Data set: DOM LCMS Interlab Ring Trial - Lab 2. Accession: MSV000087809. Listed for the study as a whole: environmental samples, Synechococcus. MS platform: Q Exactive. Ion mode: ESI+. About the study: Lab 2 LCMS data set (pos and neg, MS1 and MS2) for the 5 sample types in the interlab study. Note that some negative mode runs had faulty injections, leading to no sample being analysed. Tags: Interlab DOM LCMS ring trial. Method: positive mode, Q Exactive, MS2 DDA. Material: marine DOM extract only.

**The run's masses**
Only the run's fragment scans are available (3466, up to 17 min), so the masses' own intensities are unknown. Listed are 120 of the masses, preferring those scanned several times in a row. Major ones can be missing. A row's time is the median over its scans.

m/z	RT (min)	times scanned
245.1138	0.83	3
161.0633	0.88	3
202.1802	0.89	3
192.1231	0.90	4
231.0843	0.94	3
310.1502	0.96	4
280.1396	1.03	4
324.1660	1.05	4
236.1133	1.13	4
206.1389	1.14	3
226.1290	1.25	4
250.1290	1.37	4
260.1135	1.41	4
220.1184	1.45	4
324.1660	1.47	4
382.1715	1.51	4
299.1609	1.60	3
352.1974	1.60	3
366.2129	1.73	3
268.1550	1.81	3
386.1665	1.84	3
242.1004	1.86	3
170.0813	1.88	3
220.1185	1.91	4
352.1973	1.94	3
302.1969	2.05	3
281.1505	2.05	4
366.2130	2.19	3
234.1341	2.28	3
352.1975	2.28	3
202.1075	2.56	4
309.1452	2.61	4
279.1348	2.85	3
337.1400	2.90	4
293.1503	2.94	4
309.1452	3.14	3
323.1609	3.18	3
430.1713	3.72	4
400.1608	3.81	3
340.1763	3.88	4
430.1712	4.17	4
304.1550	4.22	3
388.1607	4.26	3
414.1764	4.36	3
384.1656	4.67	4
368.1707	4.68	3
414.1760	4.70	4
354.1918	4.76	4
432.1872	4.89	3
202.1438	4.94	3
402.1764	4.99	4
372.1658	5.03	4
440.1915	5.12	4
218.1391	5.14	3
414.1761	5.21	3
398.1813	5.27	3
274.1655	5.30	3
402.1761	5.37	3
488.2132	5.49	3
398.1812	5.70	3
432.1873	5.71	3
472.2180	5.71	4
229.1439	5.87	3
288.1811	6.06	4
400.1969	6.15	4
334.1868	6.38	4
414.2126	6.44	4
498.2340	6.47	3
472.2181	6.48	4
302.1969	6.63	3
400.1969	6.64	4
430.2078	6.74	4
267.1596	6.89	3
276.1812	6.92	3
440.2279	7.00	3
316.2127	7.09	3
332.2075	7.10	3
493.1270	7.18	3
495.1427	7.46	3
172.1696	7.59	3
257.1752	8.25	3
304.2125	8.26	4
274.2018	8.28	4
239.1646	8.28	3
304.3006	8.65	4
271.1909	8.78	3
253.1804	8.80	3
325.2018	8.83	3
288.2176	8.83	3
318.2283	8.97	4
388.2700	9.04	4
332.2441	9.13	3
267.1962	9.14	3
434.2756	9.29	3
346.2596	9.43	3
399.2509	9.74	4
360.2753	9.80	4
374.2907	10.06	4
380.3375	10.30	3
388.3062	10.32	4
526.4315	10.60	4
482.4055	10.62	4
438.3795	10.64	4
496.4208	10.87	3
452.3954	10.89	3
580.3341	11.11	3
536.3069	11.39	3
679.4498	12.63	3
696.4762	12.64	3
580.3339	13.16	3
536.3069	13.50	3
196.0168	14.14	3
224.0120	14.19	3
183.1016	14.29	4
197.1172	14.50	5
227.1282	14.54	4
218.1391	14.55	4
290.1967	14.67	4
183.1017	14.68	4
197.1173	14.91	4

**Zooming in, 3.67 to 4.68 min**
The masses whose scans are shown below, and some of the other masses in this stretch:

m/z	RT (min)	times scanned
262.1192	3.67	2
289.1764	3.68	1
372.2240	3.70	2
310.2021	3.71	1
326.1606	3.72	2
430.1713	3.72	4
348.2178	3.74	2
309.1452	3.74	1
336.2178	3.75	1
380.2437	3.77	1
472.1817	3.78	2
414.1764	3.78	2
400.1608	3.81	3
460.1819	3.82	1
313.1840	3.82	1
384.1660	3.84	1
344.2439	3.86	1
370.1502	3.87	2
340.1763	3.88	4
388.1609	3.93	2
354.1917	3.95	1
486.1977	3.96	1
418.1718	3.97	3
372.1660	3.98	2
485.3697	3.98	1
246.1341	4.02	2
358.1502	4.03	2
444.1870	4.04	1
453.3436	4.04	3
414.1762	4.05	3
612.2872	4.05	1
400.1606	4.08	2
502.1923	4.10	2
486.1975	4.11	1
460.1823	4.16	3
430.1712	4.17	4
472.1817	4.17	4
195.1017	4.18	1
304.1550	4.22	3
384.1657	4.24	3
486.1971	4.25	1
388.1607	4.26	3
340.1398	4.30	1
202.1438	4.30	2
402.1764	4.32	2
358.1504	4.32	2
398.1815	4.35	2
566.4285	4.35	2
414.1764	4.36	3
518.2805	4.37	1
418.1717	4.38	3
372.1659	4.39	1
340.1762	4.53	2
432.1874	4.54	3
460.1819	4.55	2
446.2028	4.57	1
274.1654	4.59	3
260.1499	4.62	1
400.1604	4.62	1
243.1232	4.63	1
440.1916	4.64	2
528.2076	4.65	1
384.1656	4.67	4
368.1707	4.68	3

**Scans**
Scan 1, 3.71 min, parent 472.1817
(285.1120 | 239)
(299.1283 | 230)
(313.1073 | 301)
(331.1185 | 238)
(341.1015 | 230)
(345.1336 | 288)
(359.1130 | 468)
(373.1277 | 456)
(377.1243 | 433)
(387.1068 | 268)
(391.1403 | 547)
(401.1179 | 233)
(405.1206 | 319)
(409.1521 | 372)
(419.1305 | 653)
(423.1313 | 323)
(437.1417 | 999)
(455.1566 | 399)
Composition C21H30NO11+; not identified further. (p = 1.00).
Fragment ions:
299.1283 C18H19O4+
313.1073 C18H17O5+
331.1185 C18H19O6+
341.1015 C19H17O6+
345.1336 C19H21O6+
359.1130 C19H19O7+
373.1277 C20H21O7+
377.1243 C19H21O8+
387.1068 C20H19O8+
391.1403 C20H23O8+
455.1566 C21H27O11+ (loss of NH3)

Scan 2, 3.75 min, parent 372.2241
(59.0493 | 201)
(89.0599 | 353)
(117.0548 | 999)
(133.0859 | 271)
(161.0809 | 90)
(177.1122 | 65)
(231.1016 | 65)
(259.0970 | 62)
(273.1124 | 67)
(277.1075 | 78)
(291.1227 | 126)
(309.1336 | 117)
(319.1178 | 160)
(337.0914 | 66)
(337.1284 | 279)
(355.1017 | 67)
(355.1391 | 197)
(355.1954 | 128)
Tentatively COC(=O)COCCOCCOCCOCCOCCOCCO or a related isomer (C15H30O9, [M+NH4]+). (p = 0.51).
Structure candidates for C15H30O9 [M+NH4]+, most likely first:
COC(=O)COCCOCCOCCOCCOCCOCCO (0.17)
O=C(O)CCOCCOCCOCCOCCOCCOCCO (0.04)
other (0.79)
Fragment ions:
59.0493 C3H7O+
89.0599 C4H9O2+
117.0548 C5H9O3+
133.0859 C6H13O3+
161.0809 C7H13O4+
177.1122 C8H17O4+ (loss of C7H17NO5)
355.1954 C15H31O9+ (loss of NH3)

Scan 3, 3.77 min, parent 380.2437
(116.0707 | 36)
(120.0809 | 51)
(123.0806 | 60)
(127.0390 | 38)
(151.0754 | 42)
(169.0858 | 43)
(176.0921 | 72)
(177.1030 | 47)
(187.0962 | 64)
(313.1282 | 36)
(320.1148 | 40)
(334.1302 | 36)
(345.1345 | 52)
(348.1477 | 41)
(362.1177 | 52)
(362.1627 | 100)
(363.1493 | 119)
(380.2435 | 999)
Small ions: 127.0390 C6H7O3+, 120.0809 C8H10N+, 116.0707 C5H10NO2+. Often a marker: 120.0809 (phenylalanine immonium); isomers are possible.

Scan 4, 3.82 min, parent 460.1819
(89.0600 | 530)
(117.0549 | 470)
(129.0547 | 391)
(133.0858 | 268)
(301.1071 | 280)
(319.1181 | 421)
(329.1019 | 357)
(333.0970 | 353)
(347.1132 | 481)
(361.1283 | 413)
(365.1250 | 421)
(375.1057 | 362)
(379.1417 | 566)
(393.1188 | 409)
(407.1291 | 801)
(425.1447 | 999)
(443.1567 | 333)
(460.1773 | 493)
Best ion formula, uncertain: C20H30NO11+. (p = 0.81).
Fragment ions:
89.0600 C4H9O2+
117.0549 C5H9O3+
129.0547 C6H9O3+
133.0858 C6H13O3+
301.1071 C17H17O5+
319.1181 C17H19O6+
329.1019 C18H17O6+
333.0970 C17H17O7+
347.1132 C18H19O7+
361.1283 C19H21O7+
393.1188 C19H21O9+
425.1447 C20H25O10+ (loss of H2O + NH3)
443.1567 C20H27O11+ (loss of NH3)
460.1773 C20H30NO11+ precursor

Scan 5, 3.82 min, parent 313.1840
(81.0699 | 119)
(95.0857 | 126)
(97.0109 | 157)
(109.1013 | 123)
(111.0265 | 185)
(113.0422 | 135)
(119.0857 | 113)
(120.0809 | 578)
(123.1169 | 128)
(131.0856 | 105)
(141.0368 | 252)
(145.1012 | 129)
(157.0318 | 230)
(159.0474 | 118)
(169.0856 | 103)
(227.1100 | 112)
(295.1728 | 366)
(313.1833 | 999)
Mass differences fit H2O to 295.1728. Small ions: 123.1169 C9H15+, 119.0857 C9H11+, 109.1013 C8H13+, 95.0857 C7H11+, 81.0699 C6H9+.

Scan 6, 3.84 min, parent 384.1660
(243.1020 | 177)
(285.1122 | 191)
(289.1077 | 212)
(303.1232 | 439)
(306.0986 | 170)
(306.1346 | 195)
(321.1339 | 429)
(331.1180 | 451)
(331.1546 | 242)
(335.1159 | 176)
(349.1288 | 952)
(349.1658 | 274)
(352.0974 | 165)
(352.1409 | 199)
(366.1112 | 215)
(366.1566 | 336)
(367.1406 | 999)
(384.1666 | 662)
Ion C18H26NO8+, likely [M+NH4]+ of C18H22O8; structure open. (p = 0.95).
Fragment ions:
243.1020 C15H15O3+
285.1122 C17H17O4+
289.1077 C16H17O5+
303.1232 C17H19O5+
306.0986 C15H16NO6+
306.1346 C16H20NO5+ (loss of C2H6O3)
321.1339 C17H21O6+ (loss of CH5NO2)
331.1180 C18H19O6+ (loss of 2 H2O + NH3)
349.1288 C18H21O7+ (loss of H2O + NH3)
384.1666 C18H26NO8+ precursor

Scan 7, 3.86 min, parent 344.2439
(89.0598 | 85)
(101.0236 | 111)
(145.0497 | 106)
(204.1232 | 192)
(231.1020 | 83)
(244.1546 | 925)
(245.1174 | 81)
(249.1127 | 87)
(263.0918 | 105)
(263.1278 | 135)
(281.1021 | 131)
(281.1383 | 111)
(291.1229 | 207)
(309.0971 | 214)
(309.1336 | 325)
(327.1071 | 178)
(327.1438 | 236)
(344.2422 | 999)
Best ion formula, uncertain: C18H34NO5+.

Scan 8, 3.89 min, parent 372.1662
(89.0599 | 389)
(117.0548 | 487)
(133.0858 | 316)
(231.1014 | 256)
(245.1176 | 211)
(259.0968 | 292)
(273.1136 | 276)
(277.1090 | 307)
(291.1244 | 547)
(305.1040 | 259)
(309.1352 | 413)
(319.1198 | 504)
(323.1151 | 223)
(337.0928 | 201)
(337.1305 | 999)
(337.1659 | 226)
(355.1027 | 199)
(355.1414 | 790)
Best ion formula, uncertain: C17H26NO8+. Another ion of the same compound would help confirm this.

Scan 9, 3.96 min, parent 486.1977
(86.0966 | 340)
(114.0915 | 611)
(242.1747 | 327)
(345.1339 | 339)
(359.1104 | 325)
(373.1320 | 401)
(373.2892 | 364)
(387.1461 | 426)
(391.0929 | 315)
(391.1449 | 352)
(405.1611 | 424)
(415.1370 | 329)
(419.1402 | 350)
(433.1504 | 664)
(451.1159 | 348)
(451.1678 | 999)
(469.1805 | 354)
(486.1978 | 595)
Composition C22H32NO11+; not identified further.

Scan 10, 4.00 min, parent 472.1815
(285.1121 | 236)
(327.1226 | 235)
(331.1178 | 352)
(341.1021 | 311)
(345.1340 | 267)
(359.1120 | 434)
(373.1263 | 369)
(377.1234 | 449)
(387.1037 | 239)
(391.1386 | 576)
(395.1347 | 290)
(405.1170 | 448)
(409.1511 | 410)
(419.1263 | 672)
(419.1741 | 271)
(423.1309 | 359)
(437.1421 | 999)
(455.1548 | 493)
Composition C21H30NO11+; not identified further. This scan alone may not settle the call. (p = 0.97).
Fragment ions:
327.1226 C19H19O5+
331.1178 C18H19O6+
341.1021 C19H17O6+
345.1340 C19H21O6+
359.1120 C19H19O7+
377.1234 C19H21O8+
391.1386 C20H23O8+
395.1347 C19H23O9+ (loss of C2H7NO2)
405.1170 C20H21O9+
409.1511 C20H25O9+ (loss of CH5NO2)
455.1548 C21H27O11+ (loss of NH3)

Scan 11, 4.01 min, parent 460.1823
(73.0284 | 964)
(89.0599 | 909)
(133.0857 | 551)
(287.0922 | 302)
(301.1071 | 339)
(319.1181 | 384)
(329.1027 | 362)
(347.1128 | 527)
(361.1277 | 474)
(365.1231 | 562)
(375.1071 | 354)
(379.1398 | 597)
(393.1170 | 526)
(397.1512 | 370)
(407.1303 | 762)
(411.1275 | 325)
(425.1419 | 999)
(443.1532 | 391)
Ion C20H30NO11+, likely [M+NH4]+ of C20H26O11; structure open. (p = 0.94).
Fragment ions:
73.0284 C3H5O2+
89.0599 C4H9O2+
133.0857 C6H13O3+
301.1071 C17H17O5+
319.1181 C17H19O6+
329.1027 C18H17O6+
347.1128 C18H19O7+
361.1277 C19H21O7+
365.1231 C18H21O8+
375.1071 C19H19O8+
379.1398 C19H23O8+
393.1170 C19H21O9+
411.1275 C19H23O10+
443.1532 C20H27O11+ (loss of NH3)

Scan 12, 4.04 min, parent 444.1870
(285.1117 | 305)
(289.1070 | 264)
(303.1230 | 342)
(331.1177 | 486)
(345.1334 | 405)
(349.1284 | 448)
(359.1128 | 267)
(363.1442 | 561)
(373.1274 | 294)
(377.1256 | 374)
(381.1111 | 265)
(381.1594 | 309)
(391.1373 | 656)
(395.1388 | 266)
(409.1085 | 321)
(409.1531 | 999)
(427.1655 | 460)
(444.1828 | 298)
Composition C20H30NO10+; not identified further. (p = 1.00).
Fragment ions:
285.1117 C17H17O4+
303.1230 C17H19O5+
331.1177 C18H19O6+
345.1334 C19H21O6+
349.1284 C18H21O7+
359.1128 C19H19O7+
363.1442 C19H23O7+
373.1274 C20H21O7+
444.1828 C20H30NO10+ precursor

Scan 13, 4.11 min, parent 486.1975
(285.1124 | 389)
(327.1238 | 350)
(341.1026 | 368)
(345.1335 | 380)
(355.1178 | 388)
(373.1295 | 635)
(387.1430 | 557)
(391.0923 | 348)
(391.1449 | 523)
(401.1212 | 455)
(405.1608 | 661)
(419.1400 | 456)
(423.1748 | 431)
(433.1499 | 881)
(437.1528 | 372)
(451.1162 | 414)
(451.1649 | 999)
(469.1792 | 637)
No confident match or formula.

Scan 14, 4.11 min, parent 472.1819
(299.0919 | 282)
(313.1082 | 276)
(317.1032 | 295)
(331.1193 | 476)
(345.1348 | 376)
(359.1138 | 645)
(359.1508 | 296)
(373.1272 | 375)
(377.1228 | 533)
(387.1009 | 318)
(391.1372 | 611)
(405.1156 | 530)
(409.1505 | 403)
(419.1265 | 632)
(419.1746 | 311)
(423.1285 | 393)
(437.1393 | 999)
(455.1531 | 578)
Composition C21H30NO11+; not identified further.

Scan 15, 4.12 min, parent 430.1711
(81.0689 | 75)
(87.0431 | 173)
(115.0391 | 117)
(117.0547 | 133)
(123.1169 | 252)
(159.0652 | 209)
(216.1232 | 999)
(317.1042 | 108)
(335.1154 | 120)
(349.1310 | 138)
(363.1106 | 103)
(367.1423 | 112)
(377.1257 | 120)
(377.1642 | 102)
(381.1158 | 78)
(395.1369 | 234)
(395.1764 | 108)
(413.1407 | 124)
Composition C19H28NO10+; not identified further. This scan alone may not settle the call. (p = 0.98).
Fragment ions:
87.0431 C4H7O2+
115.0391 C5H7O3+
117.0547 C5H9O3+
123.1169 C9H15+
159.0652 C7H11O4+
216.1232 C10H18NO4+

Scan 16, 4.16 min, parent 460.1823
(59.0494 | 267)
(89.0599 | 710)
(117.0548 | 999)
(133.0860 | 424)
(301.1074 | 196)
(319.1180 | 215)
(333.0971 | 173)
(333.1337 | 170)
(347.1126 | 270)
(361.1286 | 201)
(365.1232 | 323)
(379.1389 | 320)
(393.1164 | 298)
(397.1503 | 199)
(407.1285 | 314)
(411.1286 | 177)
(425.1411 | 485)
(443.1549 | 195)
Ion C20H30NO11+, likely [M+NH4]+ of C20H26O11; structure open. (p = 0.75).
Fragment ions:
59.0494 C3H7O+
89.0599 C4H9O2+
117.0548 C5H9O3+
133.0860 C6H13O3+
301.1074 C17H17O5+
319.1180 C17H19O6+
333.0971 C17H17O7+
333.1337 C18H21O6+
347.1126 C18H19O7+
361.1286 C19H21O7+
365.1232 C18H21O8+
379.1389 C19H23O8+
397.1503 C19H25O9+ (loss of CH5NO2)
411.1286 C19H23O10+
443.1549 C20H27O11+ (loss of NH3)

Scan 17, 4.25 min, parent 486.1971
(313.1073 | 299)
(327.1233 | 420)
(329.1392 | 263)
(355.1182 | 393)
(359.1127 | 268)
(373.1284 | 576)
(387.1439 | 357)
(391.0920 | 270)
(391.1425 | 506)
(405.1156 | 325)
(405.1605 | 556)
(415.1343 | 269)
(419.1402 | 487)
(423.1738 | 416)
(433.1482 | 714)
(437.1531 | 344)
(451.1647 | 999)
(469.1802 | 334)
Composition C22H32NO11+; not identified further.

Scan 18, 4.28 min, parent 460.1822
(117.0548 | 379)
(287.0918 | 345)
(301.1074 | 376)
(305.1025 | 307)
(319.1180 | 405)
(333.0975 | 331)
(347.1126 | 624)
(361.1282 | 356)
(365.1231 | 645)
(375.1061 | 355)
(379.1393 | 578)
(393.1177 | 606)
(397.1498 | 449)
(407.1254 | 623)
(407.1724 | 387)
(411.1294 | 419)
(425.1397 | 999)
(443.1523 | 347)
Composition C20H30NO11+; not identified further. (p = 0.99).
Fragment ions:
117.0548 C5H9O3+
301.1074 C17H17O5+
319.1180 C17H19O6+
333.0975 C17H17O7+
347.1126 C18H19O7+
361.1282 C19H21O7+
365.1231 C18H21O8+
375.1061 C19H19O8+
379.1393 C19H23O8+
393.1177 C19H21O9+
397.1498 C19H25O9+ (loss of CH5NO2)
411.1294 C19H23O10+

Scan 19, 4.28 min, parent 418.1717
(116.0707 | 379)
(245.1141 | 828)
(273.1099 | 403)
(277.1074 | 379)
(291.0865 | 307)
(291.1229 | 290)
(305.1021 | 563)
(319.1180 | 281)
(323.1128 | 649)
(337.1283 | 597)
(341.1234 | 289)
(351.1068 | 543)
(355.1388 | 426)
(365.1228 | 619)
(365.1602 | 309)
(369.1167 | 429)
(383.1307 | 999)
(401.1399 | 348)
Composition C18H28NO10+; not identified further. (p = 0.99).
Fragment ions:
277.1074 C15H17O5+
291.0865 C15H15O6+
291.1229 C16H19O5+
305.1021 C16H17O6+
319.1180 C17H19O6+
323.1128 C16H19O7+
337.1283 C17H21O7+
341.1234 C16H21O8+ (loss of C2H7NO2)
351.1068 C17H19O8+
355.1388 C17H23O8+ (loss of CH5NO2)
365.1228 C18H21O8+ (loss of 2 H2O + NH3)
369.1167 C17H21O9+

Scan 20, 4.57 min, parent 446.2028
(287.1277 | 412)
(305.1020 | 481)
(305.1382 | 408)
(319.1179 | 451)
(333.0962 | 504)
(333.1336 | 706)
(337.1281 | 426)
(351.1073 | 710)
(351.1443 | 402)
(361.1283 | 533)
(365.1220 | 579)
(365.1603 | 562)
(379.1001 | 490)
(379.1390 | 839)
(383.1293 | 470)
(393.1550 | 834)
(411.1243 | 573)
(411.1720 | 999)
Ion C20H32NO10+, likely [M+NH4]+ of C20H28O10; structure open. (p = 0.86).
Fragment ions:
287.1277 C17H19O4+
305.1382 C17H21O5+
319.1179 C17H19O6+
333.0962 C17H17O7+
333.1336 C18H21O6+
337.1281 C17H21O7+
351.1073 C17H19O8+
351.1443 C18H23O7+
361.1283 C19H21O7+
365.1220 C18H21O8+
365.1603 C19H25O7+
379.1390 C19H23O8+
393.1550 C20H25O8+ (loss of 2 H2O + NH3)

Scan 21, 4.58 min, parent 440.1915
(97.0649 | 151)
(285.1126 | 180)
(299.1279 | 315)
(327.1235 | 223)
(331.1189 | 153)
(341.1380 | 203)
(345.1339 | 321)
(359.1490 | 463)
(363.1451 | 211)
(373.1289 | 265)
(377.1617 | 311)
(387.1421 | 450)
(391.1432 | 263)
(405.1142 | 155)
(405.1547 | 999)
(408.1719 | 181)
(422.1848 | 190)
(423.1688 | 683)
Ion C21H30NO9+, likely [M+NH4]+ of C21H26O9; structure open. (p = 0.92).
Fragment ions:
97.0649 C6H9O+
299.1279 C18H19O4+
327.1235 C19H19O5+
331.1189 C18H19O6+
341.1380 C20H21O5+
345.1339 C19H21O6+
359.1490 C20H23O6+
363.1451 C19H23O7+ (loss of C2H7NO2)
373.1289 C20H21O7+
405.1547 C21H25O8+ (loss of H2O + NH3)

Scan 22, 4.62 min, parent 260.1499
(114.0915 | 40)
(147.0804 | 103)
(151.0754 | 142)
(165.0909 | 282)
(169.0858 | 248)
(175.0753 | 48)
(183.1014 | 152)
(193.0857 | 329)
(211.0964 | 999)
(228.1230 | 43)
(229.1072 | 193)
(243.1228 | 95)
Composition C12H22NO5+; not identified further. (p = 1.00).
Fragment ions:
147.0804 C10H11O+
151.0754 C9H11O2+
165.0909 C10H13O2+
169.0858 C9H13O3+ (loss of C3H9NO2)
175.0753 C11H11O2+
183.1014 C10H15O3+ (loss of C2H7NO2)
193.0857 C11H13O3+
211.0964 C11H15O4+
228.1230 C11H18NO4+ (loss of CH4O)
229.1072 C11H17O5+ (loss of CH5N)
243.1228 C12H19O5+ (loss of NH3)

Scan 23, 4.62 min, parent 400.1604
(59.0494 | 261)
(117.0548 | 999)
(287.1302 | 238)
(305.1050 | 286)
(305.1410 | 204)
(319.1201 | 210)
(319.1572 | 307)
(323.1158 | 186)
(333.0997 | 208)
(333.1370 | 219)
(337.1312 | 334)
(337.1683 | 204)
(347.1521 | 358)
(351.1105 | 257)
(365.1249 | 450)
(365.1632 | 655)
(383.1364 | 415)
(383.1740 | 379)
Best ion formula, uncertain: C18H26NO9+. This scan alone may not settle the call.

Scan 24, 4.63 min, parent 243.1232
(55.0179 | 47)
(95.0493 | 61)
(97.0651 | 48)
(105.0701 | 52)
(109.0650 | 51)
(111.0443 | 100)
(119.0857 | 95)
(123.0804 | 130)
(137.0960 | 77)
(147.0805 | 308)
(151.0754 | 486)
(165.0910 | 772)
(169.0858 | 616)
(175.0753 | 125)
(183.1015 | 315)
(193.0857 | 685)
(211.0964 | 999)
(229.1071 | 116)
Ion C12H19O5+, likely [M+H]+ of C12H18O5; structure open. (p = 0.98).
Fragment ions:
55.0179 C3H3O+ (loss of C9H16O4)
95.0493 C6H7O+ (loss of C6H12O4)
97.0651 C6H9O+ (loss of C6H10O4)
105.0701 C8H9+ (loss of C4H10O5)
109.0650 C7H9O+ (loss of C5H10O4)
111.0443 C6H7O2+ (loss of C6H12O3)
119.0857 C9H11+ (loss of C3H8O5)
147.0805 C10H11O+
151.0754 C9H11O2+ (loss of C3H8O3)
165.0910 C10H13O2+ (loss of C2H6O3)
169.0858 C9H13O3+ (loss of C3H6O2)
175.0753 C11H11O2+
183.1015 C10H15O3+ (loss of C2H4O2)
193.0857 C11H13O3+
211.0964 C11H15O4+ (loss of CH4O)
229.1071 C11H17O5+ (loss of CH2)

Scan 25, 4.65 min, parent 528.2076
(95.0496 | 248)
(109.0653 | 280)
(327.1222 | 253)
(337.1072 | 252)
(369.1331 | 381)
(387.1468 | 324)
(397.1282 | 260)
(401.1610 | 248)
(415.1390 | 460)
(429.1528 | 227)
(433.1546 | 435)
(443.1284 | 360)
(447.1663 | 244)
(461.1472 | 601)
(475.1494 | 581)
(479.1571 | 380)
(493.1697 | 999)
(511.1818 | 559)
Composition C24H34NO12+; not identified further. (p = 1.00).
Fragment ions:
95.0496 C6H7O+
109.0653 C7H9O+
369.1331 C21H21O6+
397.1282 C22H21O7+
401.1610 C22H25O7+
415.1390 C22H23O8+
429.1528 C23H25O8+
447.1663 C23H27O9+
493.1697 C24H29O11+ (loss of H2O + NH3)
511.1818 C24H31O12+ (loss of NH3)

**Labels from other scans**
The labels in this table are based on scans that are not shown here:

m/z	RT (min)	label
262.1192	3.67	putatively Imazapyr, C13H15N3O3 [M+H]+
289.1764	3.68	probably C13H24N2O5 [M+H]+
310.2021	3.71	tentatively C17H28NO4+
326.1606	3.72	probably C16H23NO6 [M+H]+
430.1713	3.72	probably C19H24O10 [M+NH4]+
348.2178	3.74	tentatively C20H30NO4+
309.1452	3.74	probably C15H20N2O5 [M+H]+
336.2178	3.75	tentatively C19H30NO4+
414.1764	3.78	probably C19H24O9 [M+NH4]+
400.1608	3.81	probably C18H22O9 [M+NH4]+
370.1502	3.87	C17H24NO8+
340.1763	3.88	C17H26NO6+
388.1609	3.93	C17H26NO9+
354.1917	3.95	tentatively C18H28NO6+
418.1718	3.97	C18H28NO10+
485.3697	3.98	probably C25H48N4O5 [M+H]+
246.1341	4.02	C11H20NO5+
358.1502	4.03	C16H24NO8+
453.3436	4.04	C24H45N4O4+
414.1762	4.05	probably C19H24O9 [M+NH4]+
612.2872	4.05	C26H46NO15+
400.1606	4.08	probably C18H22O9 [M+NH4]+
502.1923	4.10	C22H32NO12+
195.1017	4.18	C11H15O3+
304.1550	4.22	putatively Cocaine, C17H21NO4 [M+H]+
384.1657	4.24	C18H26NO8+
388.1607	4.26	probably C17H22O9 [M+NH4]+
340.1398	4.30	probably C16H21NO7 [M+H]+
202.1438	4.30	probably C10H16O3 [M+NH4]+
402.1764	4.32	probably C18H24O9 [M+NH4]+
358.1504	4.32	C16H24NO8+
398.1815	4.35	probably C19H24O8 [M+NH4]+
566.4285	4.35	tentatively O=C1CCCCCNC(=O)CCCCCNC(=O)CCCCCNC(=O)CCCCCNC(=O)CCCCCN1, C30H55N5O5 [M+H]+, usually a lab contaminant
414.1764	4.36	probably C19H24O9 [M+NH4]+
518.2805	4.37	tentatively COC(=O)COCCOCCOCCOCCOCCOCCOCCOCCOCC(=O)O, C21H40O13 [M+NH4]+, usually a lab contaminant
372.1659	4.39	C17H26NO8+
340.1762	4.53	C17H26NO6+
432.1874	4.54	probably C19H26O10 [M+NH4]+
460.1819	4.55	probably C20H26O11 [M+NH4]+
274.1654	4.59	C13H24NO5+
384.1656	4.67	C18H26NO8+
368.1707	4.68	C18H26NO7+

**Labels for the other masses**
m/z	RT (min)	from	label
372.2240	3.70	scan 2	tentatively COC(=O)COCCOCCOCCOCCOCCOCCO or an isomer, C15H30O9 [M+NH4]+, usually a lab contaminant
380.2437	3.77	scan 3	not assigned
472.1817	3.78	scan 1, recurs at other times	C21H30NO11+ (perhaps background, or a peak's tail)
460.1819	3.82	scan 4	tentatively C20H30NO11+
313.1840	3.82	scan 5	not assigned
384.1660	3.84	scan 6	probably C18H22O8 [M+NH4]+
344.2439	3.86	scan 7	tentatively C18H34NO5+
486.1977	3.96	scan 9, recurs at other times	probably C22H32NO11+ (perhaps background, or a peak's tail)
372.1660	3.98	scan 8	tentatively C17H26NO8+
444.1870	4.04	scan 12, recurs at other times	C20H30NO10+ (perhaps background, or a peak's tail)
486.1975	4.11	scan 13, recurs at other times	not assigned (perhaps background, or a peak's tail)
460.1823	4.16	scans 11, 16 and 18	probably C20H26O11 [M+NH4]+
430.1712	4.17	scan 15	probably C19H28NO10+
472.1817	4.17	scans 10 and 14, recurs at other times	probably C21H30NO11+ (perhaps background, or a peak's tail)
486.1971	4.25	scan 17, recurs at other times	probably C22H32NO11+ (perhaps background, or a peak's tail)
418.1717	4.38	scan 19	C18H28NO10+
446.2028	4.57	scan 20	probably C20H28O10 [M+NH4]+
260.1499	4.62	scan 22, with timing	probably [M+NH4]+ of the molecule that gives 243.1232 (C12H18O5)
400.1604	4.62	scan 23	tentatively C18H26NO9+
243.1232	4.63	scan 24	probably C12H18O5 [M+H]+
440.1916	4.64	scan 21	probably C21H26O9 [M+NH4]+
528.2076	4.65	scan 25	C24H34NO12+

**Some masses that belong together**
- At 4.63 min, 2 masses probably come from one molecule, C12H18O5: 243.1232 [M+H]+ and 260.1499 [M+NH4]+.